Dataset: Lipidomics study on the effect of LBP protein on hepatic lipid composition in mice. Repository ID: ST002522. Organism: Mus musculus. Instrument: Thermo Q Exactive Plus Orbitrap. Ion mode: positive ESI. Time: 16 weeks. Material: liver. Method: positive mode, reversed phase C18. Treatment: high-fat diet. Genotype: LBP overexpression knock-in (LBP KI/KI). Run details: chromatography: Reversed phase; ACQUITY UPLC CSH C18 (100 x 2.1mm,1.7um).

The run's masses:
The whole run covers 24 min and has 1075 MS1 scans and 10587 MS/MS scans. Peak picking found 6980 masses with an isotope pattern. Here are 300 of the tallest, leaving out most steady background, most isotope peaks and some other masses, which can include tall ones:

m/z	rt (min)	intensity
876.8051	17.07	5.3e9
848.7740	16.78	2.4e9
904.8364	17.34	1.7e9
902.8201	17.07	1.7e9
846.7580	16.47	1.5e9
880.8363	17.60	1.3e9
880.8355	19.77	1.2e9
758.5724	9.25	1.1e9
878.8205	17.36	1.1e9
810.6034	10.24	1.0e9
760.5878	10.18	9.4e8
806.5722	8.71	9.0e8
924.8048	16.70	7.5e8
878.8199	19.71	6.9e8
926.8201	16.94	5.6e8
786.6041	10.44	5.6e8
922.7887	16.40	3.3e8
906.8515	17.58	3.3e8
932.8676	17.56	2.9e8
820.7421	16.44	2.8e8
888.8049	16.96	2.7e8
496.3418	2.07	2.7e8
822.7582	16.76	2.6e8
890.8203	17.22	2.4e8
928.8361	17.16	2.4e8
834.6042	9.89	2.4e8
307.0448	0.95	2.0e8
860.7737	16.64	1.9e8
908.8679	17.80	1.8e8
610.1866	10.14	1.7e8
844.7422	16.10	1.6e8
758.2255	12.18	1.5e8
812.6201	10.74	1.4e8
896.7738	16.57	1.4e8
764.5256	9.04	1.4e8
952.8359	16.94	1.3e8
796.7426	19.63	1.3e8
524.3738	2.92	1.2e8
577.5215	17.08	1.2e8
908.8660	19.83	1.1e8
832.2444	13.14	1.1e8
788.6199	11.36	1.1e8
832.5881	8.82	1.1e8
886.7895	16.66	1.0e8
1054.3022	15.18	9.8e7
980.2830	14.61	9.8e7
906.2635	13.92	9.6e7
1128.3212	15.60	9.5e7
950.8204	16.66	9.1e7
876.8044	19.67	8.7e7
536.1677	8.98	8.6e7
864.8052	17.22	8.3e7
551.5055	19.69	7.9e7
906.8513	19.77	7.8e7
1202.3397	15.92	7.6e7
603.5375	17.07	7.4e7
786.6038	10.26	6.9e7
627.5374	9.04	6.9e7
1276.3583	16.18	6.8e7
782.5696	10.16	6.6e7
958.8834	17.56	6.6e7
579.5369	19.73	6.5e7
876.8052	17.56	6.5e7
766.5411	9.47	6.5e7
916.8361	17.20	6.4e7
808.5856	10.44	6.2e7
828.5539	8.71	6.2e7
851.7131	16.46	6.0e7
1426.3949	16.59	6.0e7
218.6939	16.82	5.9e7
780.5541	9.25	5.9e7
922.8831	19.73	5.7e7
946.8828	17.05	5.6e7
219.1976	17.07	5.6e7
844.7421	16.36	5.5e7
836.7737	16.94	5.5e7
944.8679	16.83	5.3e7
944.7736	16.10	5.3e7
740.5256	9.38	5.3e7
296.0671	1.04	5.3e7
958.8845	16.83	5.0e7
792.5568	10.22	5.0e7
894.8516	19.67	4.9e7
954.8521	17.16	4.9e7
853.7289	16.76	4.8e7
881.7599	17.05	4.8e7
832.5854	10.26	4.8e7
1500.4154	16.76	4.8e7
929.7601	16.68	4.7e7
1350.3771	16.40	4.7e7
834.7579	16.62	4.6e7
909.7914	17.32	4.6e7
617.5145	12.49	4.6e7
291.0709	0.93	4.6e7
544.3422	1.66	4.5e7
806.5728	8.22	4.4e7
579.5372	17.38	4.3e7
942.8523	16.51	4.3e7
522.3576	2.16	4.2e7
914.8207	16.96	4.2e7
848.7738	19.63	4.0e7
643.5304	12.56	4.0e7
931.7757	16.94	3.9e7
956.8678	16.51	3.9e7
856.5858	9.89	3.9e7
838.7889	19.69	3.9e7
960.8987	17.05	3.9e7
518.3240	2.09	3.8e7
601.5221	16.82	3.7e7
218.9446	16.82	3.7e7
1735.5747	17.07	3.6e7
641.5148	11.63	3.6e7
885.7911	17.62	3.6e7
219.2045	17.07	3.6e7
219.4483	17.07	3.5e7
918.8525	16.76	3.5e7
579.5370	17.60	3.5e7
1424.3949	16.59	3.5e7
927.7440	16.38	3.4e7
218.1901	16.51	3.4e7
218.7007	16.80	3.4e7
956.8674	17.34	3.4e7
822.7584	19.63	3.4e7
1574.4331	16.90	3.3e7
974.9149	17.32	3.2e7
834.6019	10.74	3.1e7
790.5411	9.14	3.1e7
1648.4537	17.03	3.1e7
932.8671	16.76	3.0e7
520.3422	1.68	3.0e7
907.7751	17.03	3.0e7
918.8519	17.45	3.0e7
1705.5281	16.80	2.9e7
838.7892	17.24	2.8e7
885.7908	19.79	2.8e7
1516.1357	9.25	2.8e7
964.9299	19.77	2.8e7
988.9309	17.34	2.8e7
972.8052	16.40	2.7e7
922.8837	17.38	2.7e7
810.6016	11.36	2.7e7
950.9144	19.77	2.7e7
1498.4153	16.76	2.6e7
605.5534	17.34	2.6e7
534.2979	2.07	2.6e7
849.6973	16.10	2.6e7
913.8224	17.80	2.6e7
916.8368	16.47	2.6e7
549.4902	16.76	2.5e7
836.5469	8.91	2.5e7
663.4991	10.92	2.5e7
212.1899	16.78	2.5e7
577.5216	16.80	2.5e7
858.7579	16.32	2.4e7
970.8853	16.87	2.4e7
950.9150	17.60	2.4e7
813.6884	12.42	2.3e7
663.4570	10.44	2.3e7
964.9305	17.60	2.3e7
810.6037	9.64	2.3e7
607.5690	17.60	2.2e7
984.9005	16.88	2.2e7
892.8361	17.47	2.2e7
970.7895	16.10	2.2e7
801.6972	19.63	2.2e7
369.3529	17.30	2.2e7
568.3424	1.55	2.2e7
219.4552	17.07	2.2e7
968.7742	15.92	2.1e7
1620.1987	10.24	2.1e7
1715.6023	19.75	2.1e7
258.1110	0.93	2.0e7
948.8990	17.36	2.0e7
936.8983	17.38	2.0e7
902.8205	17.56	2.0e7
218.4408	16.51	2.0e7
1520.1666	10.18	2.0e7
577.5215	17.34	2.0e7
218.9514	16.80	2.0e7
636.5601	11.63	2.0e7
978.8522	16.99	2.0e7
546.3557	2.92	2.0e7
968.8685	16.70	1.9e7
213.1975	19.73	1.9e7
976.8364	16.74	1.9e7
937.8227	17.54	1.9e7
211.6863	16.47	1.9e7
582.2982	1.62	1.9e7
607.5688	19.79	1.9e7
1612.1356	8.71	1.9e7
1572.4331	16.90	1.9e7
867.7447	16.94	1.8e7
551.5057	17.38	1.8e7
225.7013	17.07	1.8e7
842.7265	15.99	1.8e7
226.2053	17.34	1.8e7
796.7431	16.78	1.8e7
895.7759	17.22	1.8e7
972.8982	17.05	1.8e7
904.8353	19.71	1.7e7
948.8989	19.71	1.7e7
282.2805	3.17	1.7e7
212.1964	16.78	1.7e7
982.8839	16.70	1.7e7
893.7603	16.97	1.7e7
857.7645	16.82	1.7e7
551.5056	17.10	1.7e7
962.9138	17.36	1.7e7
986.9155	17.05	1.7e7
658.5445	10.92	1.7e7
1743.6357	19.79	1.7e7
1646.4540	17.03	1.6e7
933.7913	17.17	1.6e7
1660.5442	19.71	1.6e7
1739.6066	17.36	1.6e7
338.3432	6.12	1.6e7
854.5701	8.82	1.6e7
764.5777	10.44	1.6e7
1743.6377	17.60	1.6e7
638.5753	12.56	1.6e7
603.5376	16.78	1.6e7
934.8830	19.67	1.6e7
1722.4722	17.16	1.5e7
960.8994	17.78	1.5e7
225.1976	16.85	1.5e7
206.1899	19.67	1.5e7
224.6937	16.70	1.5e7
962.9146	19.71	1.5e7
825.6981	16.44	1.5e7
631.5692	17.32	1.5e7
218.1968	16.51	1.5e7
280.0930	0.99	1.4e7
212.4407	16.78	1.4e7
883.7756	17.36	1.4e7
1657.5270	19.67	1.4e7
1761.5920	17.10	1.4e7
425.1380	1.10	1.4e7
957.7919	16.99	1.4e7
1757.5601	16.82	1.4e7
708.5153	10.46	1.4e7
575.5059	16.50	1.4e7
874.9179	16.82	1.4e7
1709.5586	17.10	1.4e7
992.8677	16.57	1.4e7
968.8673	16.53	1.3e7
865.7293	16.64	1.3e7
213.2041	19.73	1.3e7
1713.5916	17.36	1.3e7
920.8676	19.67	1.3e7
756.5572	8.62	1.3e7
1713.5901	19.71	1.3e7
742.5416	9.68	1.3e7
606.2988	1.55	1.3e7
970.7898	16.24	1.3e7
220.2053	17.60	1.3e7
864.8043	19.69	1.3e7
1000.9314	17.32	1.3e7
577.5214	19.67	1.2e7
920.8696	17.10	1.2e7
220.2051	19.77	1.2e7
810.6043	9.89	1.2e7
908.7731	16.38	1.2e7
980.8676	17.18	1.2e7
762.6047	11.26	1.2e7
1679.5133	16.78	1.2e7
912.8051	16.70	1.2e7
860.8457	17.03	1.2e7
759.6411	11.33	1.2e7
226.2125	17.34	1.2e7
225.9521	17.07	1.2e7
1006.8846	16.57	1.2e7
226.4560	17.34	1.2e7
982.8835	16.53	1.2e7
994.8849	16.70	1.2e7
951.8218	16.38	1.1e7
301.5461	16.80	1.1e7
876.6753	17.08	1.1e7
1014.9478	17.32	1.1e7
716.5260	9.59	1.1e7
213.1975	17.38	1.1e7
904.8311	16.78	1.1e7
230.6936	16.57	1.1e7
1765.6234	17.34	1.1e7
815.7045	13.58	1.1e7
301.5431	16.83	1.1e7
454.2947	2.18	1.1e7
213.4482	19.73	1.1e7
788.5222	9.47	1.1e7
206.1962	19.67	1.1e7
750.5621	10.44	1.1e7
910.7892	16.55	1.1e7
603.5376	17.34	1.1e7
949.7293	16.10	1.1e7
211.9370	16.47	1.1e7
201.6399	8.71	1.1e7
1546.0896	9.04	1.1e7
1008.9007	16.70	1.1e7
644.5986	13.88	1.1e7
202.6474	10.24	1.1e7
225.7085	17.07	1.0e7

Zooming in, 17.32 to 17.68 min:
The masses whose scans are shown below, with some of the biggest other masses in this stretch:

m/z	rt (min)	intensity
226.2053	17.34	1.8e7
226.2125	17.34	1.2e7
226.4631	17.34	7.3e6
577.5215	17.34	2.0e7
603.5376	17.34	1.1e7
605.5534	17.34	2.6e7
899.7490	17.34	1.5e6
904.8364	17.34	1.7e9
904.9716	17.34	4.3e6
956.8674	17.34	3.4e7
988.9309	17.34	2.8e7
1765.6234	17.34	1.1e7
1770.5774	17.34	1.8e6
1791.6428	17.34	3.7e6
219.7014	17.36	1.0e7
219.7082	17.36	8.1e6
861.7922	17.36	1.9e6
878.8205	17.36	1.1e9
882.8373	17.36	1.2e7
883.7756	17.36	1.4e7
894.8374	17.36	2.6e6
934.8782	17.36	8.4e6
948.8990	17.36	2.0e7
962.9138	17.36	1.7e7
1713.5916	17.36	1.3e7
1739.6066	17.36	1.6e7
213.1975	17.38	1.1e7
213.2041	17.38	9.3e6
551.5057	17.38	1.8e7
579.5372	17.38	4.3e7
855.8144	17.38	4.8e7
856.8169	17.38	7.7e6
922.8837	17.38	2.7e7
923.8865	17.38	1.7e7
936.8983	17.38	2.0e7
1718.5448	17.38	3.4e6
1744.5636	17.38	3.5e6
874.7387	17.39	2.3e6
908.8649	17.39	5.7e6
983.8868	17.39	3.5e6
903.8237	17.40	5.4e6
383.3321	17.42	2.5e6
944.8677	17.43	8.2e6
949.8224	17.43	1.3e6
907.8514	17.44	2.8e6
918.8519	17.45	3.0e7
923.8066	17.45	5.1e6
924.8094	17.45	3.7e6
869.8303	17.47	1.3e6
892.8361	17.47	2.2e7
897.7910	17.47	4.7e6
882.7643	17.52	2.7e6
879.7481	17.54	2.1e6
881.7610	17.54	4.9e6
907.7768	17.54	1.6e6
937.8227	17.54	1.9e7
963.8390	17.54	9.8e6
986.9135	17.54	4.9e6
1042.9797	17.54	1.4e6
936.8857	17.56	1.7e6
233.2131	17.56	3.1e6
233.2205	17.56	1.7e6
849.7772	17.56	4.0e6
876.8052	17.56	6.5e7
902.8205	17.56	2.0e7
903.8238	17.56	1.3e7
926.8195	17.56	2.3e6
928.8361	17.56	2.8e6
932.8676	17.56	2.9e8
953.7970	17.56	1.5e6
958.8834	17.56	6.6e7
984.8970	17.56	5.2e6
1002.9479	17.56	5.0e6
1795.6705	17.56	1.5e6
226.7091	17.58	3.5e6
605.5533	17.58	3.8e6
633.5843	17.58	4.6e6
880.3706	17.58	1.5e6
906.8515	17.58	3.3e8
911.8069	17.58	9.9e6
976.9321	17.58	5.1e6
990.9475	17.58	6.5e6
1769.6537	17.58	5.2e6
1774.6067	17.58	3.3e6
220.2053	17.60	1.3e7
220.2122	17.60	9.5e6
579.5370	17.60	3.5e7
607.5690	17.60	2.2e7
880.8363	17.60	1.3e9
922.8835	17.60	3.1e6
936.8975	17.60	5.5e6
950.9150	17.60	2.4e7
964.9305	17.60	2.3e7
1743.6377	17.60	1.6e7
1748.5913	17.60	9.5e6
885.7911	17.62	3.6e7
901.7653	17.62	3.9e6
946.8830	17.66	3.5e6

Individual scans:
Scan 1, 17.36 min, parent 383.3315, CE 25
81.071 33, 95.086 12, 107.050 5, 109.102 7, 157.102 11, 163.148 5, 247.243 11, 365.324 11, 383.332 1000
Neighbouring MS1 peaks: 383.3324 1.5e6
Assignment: Tentatively 3,5-cholestadien-7-one, CC(C)CCCC(C)C1CCC2C3C(=O)C=C4C=CCCC4(C)C3CCC12C (C27H42O, [M+H]+). Likely class: Steroids and steroid derivatives.
Ranked candidates: 3,5-cholestadien-7-one, CC(C)CCCC(C)C1CCC2C3C(=O)C=C4C=CCCC4(C)C3CCC12C as [M+H]+ 0.51; CC(C)CCCC(C)C1CCC2C3=CC=C4CC(=O)CCC4(C)C3CCC21C as [M+H]+ 0.13; 7-Oxocholesterol, CC(C)CCCC(C)C1CCC2C3C(=O)C=C4CC(O)CCC4(C)C3CCC12C as [M+H-H2O]+ 0.04; CC(C)CCCC(C)C1CCC2C3C(C=O)=C4C=CCCC4(C)C3CCC12C as [M+H]+ 0.04; other 0.28
Assigned peaks: 81.071: C6H9+; 95.086: C7H11+; 107.050: C7H7O+; 109.102: C8H13+; 157.102: C12H13+; 365.324: C27H41+ (H2O lost); 383.332: C27H43O+ precursor

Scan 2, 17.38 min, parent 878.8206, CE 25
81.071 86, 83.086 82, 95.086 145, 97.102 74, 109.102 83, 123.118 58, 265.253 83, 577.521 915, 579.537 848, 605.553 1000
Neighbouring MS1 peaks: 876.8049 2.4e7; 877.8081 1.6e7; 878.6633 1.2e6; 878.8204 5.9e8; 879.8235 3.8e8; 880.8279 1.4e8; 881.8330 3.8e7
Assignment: triacylglycerol; TG 52:1; C55H104O6; [M+NH4]+.
Assigned peaks: 81.071: C6H9+; 83.086: C6H11+; 95.086: C7H11+; 97.102: C7H13+; 109.102: C8H13+; 123.118: C9H15+; 577.521: C37H69O4+; 605.553: C39H73O4+

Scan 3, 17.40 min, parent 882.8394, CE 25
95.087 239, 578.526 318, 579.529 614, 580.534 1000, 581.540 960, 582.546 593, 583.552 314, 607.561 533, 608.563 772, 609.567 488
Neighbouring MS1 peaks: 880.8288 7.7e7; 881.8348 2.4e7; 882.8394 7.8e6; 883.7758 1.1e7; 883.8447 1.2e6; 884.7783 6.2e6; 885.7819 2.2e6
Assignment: Ion formula probably C55H110NO6+. What was isolated is the M+2 isotope of that ion.

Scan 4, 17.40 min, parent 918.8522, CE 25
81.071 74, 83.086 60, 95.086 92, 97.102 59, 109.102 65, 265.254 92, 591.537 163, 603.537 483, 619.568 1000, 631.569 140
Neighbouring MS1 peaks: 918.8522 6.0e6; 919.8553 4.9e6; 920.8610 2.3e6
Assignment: Lipid: TG 55:2 (C58H108O6, [M+NH4]+). Sum composition; the individual chains are not resolved.
Assigned peaks: 81.071: C6H9+; 83.086: C6H11+; 95.086: C7H11+; 97.102: C7H13+; 109.102: C8H13+; 591.537: C38H71O4+; 603.537: C39H71O4+; 631.569: C41H75O4+

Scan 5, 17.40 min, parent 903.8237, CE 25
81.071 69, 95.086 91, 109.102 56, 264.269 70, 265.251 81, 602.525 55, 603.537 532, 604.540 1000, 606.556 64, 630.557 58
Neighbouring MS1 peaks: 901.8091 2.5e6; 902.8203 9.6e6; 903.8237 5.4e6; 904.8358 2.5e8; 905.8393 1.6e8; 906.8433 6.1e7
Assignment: The ion is C57H108NO6+. What was isolated is the M+1 isotope of that ion.

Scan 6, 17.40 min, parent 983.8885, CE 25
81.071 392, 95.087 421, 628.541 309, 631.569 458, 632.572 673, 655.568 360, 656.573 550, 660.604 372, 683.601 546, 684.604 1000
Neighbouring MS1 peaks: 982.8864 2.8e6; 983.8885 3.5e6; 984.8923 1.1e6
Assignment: The ion is C63H116NO6+. What was isolated is the M+1 isotope of that ion.

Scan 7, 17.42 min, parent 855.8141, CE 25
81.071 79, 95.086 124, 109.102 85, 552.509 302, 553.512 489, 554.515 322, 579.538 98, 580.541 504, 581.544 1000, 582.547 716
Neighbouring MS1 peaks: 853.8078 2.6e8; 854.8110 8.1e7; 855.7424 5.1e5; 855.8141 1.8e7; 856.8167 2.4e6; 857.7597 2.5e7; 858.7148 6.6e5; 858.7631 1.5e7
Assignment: Ion formula probably C52H107N2O6+. Another ion of the same compound would help confirm this.

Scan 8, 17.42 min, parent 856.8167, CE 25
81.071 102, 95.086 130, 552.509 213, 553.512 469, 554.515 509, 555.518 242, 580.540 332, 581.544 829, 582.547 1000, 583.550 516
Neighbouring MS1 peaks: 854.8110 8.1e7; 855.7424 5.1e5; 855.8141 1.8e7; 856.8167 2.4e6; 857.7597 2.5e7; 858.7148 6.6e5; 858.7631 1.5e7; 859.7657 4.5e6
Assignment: Low-mass fragments fit 95.086 C7H11+, 81.071 C6H9+. No formula scored well. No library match.

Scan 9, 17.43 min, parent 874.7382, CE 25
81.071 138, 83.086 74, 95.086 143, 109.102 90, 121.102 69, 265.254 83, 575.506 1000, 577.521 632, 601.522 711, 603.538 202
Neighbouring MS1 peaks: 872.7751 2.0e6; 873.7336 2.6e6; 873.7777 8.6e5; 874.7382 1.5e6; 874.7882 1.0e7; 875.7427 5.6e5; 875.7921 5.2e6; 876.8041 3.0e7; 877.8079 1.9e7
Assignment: Low-mass fragments fit 121.102 C9H13+, 109.102 C8H13+, 95.086 C7H11+, 83.086 C6H11+, 81.071 C6H9+. No formula scored well. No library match. The spectrum may be mixed.

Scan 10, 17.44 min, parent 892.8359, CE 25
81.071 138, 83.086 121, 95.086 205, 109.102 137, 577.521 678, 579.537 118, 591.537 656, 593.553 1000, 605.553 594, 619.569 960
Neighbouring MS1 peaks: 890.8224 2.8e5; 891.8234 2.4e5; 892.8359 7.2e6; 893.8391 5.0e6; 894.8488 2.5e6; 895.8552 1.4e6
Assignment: Lipid: TG 53:1 (C56H106O6, [M+NH4]+).
Assigned peaks: 81.071: C6H9+; 83.086: C6H11+; 95.086: C7H11+; 109.102: C8H13+; 577.521: C37H69O4+; 591.537: C38H71O4+; 593.553: C38H73O4+; 605.553: C39H73O4+; 619.569: C40H75O4+

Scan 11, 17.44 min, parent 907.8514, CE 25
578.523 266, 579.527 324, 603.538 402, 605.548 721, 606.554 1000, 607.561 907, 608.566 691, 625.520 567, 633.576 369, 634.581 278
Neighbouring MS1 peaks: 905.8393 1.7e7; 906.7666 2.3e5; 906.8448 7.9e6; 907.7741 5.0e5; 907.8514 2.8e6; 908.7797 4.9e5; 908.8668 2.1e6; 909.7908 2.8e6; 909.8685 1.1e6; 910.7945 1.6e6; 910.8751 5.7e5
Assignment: Ion formula probably C57H112NO6+. What was isolated is the M+1 isotope of that ion.

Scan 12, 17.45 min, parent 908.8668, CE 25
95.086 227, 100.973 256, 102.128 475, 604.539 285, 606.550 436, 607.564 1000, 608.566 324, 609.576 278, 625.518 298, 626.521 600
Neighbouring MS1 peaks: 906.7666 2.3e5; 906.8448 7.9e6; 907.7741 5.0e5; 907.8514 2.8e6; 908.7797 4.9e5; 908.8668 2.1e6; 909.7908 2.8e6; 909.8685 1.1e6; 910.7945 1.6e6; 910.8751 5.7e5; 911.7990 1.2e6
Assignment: Ion formula probably C57H114NO6+. This scan alone may not settle the call.

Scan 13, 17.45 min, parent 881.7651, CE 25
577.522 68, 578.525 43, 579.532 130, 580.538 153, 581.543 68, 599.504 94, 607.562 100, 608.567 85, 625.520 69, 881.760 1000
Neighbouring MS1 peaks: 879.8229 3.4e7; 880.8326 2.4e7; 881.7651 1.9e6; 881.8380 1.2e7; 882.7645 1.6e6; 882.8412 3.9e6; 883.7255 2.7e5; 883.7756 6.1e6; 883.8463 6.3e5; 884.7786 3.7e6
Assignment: The ion is C55H102NaO6+. The spectrum may be mixed.

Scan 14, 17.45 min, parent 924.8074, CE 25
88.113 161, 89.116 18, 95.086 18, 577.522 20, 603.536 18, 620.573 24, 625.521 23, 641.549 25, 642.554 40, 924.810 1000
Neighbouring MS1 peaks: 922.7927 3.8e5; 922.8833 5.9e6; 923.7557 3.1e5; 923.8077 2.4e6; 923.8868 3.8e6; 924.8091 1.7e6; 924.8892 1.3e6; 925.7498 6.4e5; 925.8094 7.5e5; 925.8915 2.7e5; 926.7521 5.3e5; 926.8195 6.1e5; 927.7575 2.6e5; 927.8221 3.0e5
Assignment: The ion is C59H106NO6+. This scan alone may not settle the call.
Assigned peaks: 95.086: C7H11+; 577.522: C37H69O4+; 924.810: C59H106NO6+ precursor

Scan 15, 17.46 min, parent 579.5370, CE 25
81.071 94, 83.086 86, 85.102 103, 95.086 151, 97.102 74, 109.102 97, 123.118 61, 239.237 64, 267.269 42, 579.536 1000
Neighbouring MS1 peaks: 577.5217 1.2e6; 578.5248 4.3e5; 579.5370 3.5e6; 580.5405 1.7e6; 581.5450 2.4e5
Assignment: C37H71O4+; most likely C37H72O5 as [M+H-H2O]+. No structure assigned.
Assigned peaks: 81.071: C6H9+; 83.086: C6H11+; 85.102: C6H13+; 95.086: C7H11+; 97.102: C7H13+; 109.102: C8H13+; 123.118: C9H15+; 579.536: C37H71O4+ precursor

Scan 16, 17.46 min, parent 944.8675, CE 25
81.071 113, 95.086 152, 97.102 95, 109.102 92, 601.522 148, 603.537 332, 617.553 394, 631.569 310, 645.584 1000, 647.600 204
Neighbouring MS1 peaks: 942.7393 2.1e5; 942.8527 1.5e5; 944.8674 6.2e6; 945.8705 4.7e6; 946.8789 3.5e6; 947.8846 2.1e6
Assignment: [M+NH4]+ of TG 57:3, C60H110O6 (rule-based lipid annotation).
Assigned peaks: 81.071: C6H9+; 95.086: C7H11+; 97.102: C7H13+; 109.102: C8H13+; 601.522: C39H69O4+; 603.537: C39H71O4+; 617.553: C40H73O4+; 631.569: C41H75O4+; 645.584: C42H77O4+

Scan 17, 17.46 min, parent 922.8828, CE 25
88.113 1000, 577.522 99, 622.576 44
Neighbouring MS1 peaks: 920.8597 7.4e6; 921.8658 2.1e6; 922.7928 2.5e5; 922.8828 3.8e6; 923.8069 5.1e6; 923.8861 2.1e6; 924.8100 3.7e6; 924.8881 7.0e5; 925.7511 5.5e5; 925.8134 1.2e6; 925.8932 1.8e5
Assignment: The ion is C58H116NO6+. Likely class: Glycerolipids. This scan alone may not settle the call.

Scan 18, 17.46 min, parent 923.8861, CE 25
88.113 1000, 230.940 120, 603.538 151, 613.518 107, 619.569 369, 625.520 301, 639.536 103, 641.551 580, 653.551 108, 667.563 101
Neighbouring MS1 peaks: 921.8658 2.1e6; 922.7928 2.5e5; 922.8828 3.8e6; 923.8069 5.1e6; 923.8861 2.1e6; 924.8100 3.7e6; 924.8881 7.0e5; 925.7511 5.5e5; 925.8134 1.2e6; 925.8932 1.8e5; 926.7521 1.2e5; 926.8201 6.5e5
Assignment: The ion is C58H116NO6+. What was isolated is the M+1 isotope of that ion. The spectrum may be mixed.

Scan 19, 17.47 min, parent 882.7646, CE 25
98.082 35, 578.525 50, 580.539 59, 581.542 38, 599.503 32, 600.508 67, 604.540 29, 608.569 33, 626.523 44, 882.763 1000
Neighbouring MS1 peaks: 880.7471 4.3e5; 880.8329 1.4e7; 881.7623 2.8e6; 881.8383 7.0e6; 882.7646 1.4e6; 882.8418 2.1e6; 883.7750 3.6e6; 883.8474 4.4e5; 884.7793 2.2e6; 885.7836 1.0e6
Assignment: The ion is C55H102NaO6+. What was isolated is the M+1 isotope of that ion. The spectrum may be mixed.

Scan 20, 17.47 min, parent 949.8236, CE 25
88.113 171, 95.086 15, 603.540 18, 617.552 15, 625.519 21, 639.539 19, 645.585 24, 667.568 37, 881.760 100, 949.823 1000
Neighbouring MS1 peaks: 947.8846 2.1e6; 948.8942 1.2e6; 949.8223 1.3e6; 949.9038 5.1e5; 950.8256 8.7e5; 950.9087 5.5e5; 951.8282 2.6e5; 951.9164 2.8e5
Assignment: Elutes with scan 16, and together they fit one molecule, C60H110O6, as [M+NH4]+ there and [M+Na]+ here. So this ion is probably C60H110NaO6+.

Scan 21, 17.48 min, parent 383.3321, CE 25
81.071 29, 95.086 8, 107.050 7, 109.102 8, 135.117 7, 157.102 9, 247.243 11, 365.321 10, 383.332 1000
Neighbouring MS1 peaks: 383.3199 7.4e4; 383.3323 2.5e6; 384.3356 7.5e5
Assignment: Tentatively 3,5-cholestadien-7-one, CC(C)CCCC(C)C1CCC2C3C(=O)C=C4C=CCCC4(C)C3CCC12C (C27H42O, [M+H]+). Likely class: Steroids and steroid derivatives.
Ranked candidates: 3,5-cholestadien-7-one, CC(C)CCCC(C)C1CCC2C3C(=O)C=C4C=CCCC4(C)C3CCC12C as [M+H]+ 0.51; CC(C)CCCC(C)C1CCC2C3=CC=C4CC(=O)CCC4(C)C3CCC21C as [M+H]+ 0.13; 7-Oxocholesterol, CC(C)CCCC(C)C1CCC2C3C(=O)C=C4CC(O)CCC4(C)C3CCC12C as [M+H-H2O]+ 0.04; CC(C)CCCC(C)C1CCC2C3C(C=O)=C4C=CCCC4(C)C3CCC12C as [M+H]+ 0.04; other 0.28
Assigned peaks: 81.071: C6H9+; 95.086: C7H11+; 107.050: C7H7O+; 109.102: C8H13+; 135.117: C10H15+; 157.102: C12H13+; 383.332: C27H43O+ precursor

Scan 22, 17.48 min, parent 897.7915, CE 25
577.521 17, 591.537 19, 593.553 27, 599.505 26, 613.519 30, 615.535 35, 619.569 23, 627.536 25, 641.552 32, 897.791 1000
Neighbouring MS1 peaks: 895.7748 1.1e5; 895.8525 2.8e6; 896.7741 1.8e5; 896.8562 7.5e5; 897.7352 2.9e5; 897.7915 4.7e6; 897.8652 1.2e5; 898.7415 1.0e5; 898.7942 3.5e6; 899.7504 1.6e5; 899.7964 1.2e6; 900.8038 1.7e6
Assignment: Appears at about the same time as scan 10, and together they fit one molecule, C56H106O6, as [M+NH4]+ there and [M+Na]+ here. The ion is then C56H106NaO6+.
Assigned peaks: 593.553: C36H74NaO4+; 599.505: C37H68NaO4+; 613.519: C38H70NaO4+; 615.535: C38H72NaO4+; 627.536: C39H72NaO4+; 641.552: C40H74NaO4+; 897.791: C56H106NaO6+ precursor

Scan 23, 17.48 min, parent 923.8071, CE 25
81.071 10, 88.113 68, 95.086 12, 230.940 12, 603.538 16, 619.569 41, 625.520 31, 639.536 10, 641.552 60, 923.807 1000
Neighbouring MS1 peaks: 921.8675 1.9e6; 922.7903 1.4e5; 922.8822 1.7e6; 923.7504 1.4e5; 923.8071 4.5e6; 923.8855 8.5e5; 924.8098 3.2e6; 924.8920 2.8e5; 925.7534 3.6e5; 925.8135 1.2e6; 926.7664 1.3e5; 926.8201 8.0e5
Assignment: Comes out with scan 4, and the two masses fit one molecule, C58H108O6, as [M+NH4]+ there and [M+Na]+ here. So this ion is probably C58H108NaO6+.
Assigned peaks: 81.071: C6H9+; 95.086: C7H11+; 625.520: C39H70NaO4+; 639.536: C40H72NaO4+; 641.552: C40H74NaO4+; 923.807: C58H108NaO6+ precursor

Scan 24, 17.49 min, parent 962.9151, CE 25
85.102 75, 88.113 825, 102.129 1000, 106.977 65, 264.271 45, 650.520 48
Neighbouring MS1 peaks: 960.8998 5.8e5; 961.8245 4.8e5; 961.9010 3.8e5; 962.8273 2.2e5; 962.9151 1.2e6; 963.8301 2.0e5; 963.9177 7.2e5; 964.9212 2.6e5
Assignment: Ion formula probably C61H120NO6+.
Assigned peaks: 85.102: C6H13+; 264.271: C18H34N+

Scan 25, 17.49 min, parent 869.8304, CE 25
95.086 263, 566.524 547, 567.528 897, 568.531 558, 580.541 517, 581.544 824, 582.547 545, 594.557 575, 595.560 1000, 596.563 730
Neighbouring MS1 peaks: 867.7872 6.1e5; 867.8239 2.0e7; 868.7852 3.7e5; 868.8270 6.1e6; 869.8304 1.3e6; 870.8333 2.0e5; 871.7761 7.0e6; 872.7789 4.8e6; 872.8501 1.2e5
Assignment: Low-mass fragments fit 95.086 C7H11+. No formula scored well. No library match.

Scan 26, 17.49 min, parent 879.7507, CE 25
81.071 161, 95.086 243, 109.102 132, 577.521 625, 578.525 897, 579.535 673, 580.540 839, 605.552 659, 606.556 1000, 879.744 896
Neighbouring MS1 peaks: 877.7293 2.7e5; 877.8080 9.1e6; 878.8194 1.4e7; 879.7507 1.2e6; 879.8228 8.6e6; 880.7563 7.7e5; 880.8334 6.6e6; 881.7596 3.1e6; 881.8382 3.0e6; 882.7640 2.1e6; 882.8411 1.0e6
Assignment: Low-mass fragments fit 109.102 C8H13+, 95.086 C7H11+, 81.071 C6H9+. No formula scored well. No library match. The spectrum may be mixed.

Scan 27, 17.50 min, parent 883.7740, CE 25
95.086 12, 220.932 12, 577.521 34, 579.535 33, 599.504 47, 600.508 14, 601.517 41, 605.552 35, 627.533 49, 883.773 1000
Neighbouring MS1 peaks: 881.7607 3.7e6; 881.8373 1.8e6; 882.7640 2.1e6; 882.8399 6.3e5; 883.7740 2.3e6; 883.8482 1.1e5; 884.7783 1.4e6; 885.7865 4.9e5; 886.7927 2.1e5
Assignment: Elutes with scan 2, and together they fit one molecule, C55H104O6, as [M+NH4]+ there and [M+Na]+ here. Without that clue: Low-mass fragments fit 95.086 C7H11+. No formula scored well. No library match.

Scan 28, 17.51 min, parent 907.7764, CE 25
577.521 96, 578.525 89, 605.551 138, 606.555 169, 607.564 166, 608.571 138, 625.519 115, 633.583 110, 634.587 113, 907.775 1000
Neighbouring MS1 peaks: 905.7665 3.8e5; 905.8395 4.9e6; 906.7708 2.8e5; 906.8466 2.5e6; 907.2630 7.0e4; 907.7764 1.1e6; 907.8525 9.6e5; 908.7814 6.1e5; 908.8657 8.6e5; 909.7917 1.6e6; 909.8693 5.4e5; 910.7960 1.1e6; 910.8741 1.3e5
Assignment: Ion formula probably C57H104NaO6+. This spectrum alone may not be enough to confirm it.
Assigned peaks: 605.551: C37H74NaO4+; 625.519: C39H70NaO4+; 633.583: C39H78NaO4+; 907.775: C57H104NaO6+ precursor

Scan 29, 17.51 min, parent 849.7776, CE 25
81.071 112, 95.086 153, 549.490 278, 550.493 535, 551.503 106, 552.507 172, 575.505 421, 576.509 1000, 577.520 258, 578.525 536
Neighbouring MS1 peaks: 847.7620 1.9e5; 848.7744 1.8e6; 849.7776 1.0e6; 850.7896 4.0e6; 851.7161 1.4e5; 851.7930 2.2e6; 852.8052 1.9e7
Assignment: The ion is C53H102NO6+. What was isolated is the M+1 isotope of that ion.

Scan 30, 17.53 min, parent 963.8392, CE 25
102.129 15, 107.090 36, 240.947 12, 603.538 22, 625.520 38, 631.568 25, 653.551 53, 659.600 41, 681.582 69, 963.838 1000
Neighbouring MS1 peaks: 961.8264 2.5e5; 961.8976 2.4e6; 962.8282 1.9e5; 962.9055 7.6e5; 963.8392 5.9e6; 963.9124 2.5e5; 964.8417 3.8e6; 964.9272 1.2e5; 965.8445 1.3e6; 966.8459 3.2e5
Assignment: Ion formula probably C61H112NaO6+.
Assigned peaks: 625.520: C39H70NaO4+; 631.568: C39H76NaO4+; 653.551: C41H74NaO4+; 681.582: C43H78NaO4+; 963.838: C61H112NaO6+ precursor

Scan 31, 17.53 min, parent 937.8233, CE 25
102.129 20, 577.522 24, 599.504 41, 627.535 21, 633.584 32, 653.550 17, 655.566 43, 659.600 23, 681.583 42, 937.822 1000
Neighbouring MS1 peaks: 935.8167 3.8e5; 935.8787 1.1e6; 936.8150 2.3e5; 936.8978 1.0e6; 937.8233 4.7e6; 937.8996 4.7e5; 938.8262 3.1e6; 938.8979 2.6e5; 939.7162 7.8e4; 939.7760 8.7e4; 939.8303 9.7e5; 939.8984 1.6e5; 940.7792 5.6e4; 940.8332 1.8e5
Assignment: Ion formula probably C59H110NaO6+. Likely class: Glycerolipids.
Assigned peaks: 599.504: C37H68NaO4+; 627.535: C39H72NaO4+; 681.583: C43H78NaO4+; 937.822: C59H110NaO6+ precursor

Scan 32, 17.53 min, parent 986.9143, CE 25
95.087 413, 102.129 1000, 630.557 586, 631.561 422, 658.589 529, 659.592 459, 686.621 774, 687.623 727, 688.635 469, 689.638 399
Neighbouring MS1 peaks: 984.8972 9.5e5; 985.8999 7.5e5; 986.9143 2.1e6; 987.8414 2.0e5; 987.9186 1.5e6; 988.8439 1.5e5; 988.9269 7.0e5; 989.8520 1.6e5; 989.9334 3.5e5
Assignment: Ion formula probably C63H120NO6+.
Assigned peaks: 95.087: C7H11+; 631.561: C40H73NO4+•; 659.592: C42H77NO4+•; 687.623: C44H81NO4+•; 689.638: C44H83NO4+•

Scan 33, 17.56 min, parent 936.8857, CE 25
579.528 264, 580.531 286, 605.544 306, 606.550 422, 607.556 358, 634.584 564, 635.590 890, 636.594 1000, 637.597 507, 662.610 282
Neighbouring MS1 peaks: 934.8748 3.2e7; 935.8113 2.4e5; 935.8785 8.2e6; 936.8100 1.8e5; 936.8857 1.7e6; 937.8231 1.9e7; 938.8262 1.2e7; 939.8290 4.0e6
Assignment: The ion is C59H116NO6+. What was isolated is the M+2 isotope of that ion.

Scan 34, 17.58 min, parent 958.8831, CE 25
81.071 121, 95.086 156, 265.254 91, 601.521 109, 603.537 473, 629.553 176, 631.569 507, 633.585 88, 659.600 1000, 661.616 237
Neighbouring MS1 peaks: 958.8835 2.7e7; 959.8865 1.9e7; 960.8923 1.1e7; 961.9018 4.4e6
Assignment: [M+NH4]+ of TG 58:3, C61H112O6 (rule-based lipid annotation).
Assigned peaks: 81.071: C6H9+; 95.086: C7H11+; 265.254: C18H33O+; 631.569: C41H75O4+; 633.585: C41H77O4+; 661.616: C43H81O4+

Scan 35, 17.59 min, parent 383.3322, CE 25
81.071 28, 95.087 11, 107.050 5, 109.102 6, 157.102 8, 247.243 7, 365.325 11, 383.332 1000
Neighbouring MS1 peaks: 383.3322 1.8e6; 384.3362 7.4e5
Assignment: Tentatively 3,5-cholestadien-7-one, CC(C)CCCC(C)C1CCC2C3C(=O)C=C4C=CCCC4(C)C3CCC12C (C27H42O, [M+H]+).
Ranked candidates: 3,5-cholestadien-7-one, CC(C)CCCC(C)C1CCC2C3C(=O)C=C4C=CCCC4(C)C3CCC12C as [M+H]+ 0.51; CC(C)CCCC(C)C1CCC2C3=CC=C4CC(=O)CCC4(C)C3CCC21C as [M+H]+ 0.13; 7-Oxocholesterol, CC(C)CCCC(C)C1CCC2C3C(=O)C=C4CC(O)CCC4(C)C3CCC12C as [M+H-H2O]+ 0.04; CC(C)CCCC(C)C1CCC2C3C(C=O)=C4C=CCCC4(C)C3CCC12C as [M+H]+ 0.04; other 0.28
Assigned peaks: 81.071: C6H9+; 95.087: C7H11+; 107.050: C7H7O+; 109.102: C8H13+; 157.102: C12H13+; 247.243: C18H31+; 383.332: C27H43O+ precursor

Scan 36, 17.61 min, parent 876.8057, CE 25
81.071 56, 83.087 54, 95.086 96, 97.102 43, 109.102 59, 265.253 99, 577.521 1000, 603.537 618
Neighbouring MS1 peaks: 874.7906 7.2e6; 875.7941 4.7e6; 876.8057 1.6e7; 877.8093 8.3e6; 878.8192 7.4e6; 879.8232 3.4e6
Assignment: [M+NH4]+ of TG 52:2, C55H102O6 (rule-based lipid annotation).
Assigned peaks: 81.071: C6H9+; 83.087: C6H11+; 95.086: C7H11+; 97.102: C7H13+; 109.102: C8H13+

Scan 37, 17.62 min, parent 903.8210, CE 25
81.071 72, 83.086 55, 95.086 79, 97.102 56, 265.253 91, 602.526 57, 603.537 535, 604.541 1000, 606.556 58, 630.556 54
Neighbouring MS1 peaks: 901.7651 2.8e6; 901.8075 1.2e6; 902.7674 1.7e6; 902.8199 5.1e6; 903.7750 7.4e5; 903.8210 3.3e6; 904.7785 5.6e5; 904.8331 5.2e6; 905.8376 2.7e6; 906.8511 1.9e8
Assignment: The ion is C57H108NO6+. What was isolated is the M+1 isotope of that ion.

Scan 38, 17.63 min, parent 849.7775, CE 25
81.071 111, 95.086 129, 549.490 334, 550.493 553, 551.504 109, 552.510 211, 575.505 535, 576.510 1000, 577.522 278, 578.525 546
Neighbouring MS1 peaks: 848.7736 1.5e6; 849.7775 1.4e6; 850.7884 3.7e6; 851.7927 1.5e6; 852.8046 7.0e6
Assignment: The ion is C53H102NO6+. What was isolated is the M+1 isotope of that ion.

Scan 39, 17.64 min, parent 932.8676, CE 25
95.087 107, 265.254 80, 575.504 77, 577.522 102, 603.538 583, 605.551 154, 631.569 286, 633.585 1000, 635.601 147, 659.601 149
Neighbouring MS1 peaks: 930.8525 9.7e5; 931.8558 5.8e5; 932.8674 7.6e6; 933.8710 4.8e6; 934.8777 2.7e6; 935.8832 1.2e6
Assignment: Comes out with scan 31, and together they fit one molecule, C59H110O6, as [M+Na]+ there and [M+NH4]+ here. Level 3: TG 56:2 | C59H110O6 | [M+NH4]+.
Assigned peaks: 95.087: C7H11+; 265.254: C18H33O+; 577.522: C37H69O4+; 603.538: C39H71O4+; 631.569: C41H75O4+; 633.585: C41H77O4+; 635.601: C41H79O4+; 659.601: C43H79O4+

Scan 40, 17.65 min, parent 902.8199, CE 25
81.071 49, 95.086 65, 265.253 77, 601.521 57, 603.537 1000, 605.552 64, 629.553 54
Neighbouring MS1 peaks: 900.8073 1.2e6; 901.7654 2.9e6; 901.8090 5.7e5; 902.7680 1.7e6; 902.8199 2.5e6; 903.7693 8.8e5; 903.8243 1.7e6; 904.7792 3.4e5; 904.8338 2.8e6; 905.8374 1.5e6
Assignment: The ion is C57H108NO6+.

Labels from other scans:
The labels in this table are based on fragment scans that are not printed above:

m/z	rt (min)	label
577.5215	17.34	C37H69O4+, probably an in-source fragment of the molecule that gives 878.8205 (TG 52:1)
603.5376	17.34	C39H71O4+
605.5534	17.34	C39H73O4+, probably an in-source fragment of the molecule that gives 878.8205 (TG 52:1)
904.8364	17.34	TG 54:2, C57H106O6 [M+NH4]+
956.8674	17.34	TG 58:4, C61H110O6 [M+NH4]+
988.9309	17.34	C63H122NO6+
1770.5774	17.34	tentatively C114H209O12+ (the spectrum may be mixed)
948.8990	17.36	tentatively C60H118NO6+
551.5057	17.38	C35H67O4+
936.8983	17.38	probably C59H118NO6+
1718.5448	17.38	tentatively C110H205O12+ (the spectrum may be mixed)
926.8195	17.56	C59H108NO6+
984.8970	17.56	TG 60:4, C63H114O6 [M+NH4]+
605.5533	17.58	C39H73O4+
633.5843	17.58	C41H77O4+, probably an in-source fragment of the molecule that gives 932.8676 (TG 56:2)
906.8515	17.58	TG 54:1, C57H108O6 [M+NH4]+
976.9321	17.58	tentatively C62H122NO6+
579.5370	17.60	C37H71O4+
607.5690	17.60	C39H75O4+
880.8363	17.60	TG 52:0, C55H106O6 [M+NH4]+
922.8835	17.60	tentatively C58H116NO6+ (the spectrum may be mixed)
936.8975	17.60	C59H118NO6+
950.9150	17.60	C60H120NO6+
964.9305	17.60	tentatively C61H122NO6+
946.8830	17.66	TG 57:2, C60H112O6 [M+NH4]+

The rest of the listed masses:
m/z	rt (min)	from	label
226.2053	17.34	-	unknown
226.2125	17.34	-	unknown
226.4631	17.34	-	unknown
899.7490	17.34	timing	probably [M+K]+ of the molecule that gives 878.8205 (TG 52:1)
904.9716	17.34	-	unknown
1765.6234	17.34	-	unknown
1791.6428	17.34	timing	probably [2M+NH4]+ of the molecule that gives 904.8364 (TG 54:2)
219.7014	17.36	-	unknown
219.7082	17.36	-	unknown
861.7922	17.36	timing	probably [M+H]+ of the molecule that gives 878.8205 (TG 52:1)
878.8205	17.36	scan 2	TG 52:1, C55H104O6 [M+NH4]+
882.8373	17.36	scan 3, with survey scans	probably an isotope peak of 878.8205
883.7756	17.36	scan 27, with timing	probably [M+Na]+ of the molecule that gives 878.8205 (TG 52:1)
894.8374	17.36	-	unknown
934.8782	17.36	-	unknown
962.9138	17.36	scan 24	tentatively C61H120NO6+
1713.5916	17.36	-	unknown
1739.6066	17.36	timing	probably [2M+NH4]+ of the molecule that gives 878.8205 (TG 52:1)
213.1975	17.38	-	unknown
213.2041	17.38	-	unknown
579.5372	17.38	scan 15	probably C37H72O5 [M+H-H2O]+
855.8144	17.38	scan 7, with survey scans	probably an isotope peak of 852.8050, and not the ion that its scan alone suggests
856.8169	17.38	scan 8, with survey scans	probably an isotope peak of 852.8050
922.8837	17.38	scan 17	probably C58H116NO6+
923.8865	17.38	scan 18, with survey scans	probably an isotope peak of 922.8837
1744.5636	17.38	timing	probably [2M+Na]+ of the molecule that gives 878.8205 (TG 52:1)
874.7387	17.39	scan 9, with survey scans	probably an isotope peak of 873.7338
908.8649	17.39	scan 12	tentatively C57H114NO6+
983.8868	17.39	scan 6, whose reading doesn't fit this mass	unknown
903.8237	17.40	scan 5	perhaps an isotope peak of C57H108NO6+
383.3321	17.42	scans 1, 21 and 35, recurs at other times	tentatively 3,5-cholestadien-7-one, C27H42O [M+H]+ (perhaps background, or a peak's tail)
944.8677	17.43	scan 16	TG 57:3, C60H110O6 [M+NH4]+
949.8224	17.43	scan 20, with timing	probably [M+Na]+ of the molecule that gives 944.8677 (TG 57:3)
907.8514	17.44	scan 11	perhaps an isotope peak of C57H112NO6+
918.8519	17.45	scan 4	TG 55:2, C58H108O6 [M+NH4]+
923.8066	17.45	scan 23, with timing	probably [M+Na]+ of the molecule that gives 918.8519 (TG 55:2)
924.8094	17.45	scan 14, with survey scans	probably an isotope peak of 923.8066, and not the ion that its scan alone suggests
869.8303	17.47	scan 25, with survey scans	probably an isotope peak of 866.8208
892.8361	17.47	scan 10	TG 53:1, C56H106O6 [M+NH4]+
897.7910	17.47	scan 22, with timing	probably [M+Na]+ of the molecule that gives 892.8361 (TG 53:1)
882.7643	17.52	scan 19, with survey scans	probably an isotope peak of 881.7610
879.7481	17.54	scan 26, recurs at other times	unknown (perhaps background, or a peak's tail)
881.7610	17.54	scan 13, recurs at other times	probably C55H102NaO6+ (the spectrum may be mixed) (perhaps background, or a peak's tail)
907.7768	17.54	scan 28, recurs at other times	tentatively C57H104NaO6+ (perhaps background, or a peak's tail)
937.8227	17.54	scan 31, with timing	probably [M+Na]+ of the molecule that gives 932.8676 (TG 56:2)
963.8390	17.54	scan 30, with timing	probably [M+Na]+ of the molecule that gives 958.8834 (TG 58:3)
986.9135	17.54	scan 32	tentatively C63H120NO6+
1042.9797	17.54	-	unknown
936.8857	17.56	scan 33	perhaps an isotope peak of C59H116NO6+
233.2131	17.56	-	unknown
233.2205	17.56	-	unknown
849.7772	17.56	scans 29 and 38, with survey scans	probably an isotope peak of 848.7739
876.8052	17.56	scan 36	TG 52:2, C55H102O6 [M+NH4]+
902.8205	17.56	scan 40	probably C57H108NO6+
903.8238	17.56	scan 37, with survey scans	probably an isotope peak of 902.8205
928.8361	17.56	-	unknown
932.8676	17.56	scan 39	TG 56:2, C59H110O6 [M+NH4]+
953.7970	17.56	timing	probably [M+K]+ of the molecule that gives 932.8676 (TG 56:2)
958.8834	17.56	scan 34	TG 58:3, C61H112O6 [M+NH4]+
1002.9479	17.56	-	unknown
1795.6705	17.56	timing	probably [2M+NH4]+ of the molecule that gives 906.8515 (TG 54:1)
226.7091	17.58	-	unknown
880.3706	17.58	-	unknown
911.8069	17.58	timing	probably [M+Na]+ of the molecule that gives 906.8515 (TG 54:1)
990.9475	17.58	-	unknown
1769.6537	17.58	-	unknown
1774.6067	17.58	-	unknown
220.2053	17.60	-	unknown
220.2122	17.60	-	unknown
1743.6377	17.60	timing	probably [2M+NH4]+ of the molecule that gives 880.8363 (TG 52:0)
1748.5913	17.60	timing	probably [2M+Na]+ of the molecule that gives 880.8363 (TG 52:0)
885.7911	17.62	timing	probably [M+Na]+ of the molecule that gives 880.8363 (TG 52:0)
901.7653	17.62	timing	probably [M+K]+ of the molecule that gives 880.8363 (TG 52:0)

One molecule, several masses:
- At 17.34 min, 2 masses probably come from one molecule, TG 54:2 (C57H106O6): 904.8364 [M+NH4]+ and 1791.6428 [2M+NH4]+.
- At 17.36 min, 8 masses probably come from one molecule, TG 52:1 (C55H104O6): 878.8205 [M+NH4]+, 861.7922 [M+H]+, 883.7756 [M+Na]+, 899.7490 [M+K]+, 1744.5636 [2M+Na]+, 1739.6066 [2M+NH4]+, 577.5215 fragment and 605.5534 fragment.
- At 17.43 min, 2 masses probably come from one molecule, TG 57:3 (C60H110O6): 944.8677 [M+NH4]+ and 949.8224 [M+Na]+.
- At 17.45 min, 2 masses probably come from one molecule, TG 55:2 (C58H108O6): 918.8519 [M+NH4]+ and 923.8066 [M+Na]+.
- At 17.47 min, 2 masses probably come from one molecule, TG 53:1 (C56H106O6): 892.8361 [M+NH4]+ and 897.7910 [M+Na]+.
- At 17.56 min, 4 masses probably come from one molecule, TG 56:2 (C59H110O6): 932.8676 [M+NH4]+, 937.8227 [M+Na]+, 953.7970 [M+K]+ and 633.5843 fragment.
- At 17.56 min, 2 masses probably come from one molecule, TG 58:3 (C61H112O6): 958.8834 [M+NH4]+ and 963.8390 [M+Na]+.
- At 17.58 min, 3 masses probably come from one molecule, TG 54:1 (C57H108O6): 906.8515 [M+NH4]+, 911.8069 [M+Na]+ and 1795.6705 [2M+NH4]+.
- At 17.60 min, 5 masses probably come from one molecule, TG 52:0 (C55H106O6): 880.8363 [M+NH4]+, 885.7911 [M+Na]+, 901.7653 [M+K]+, 1748.5913 [2M+Na]+ and 1743.6377 [2M+NH4]+.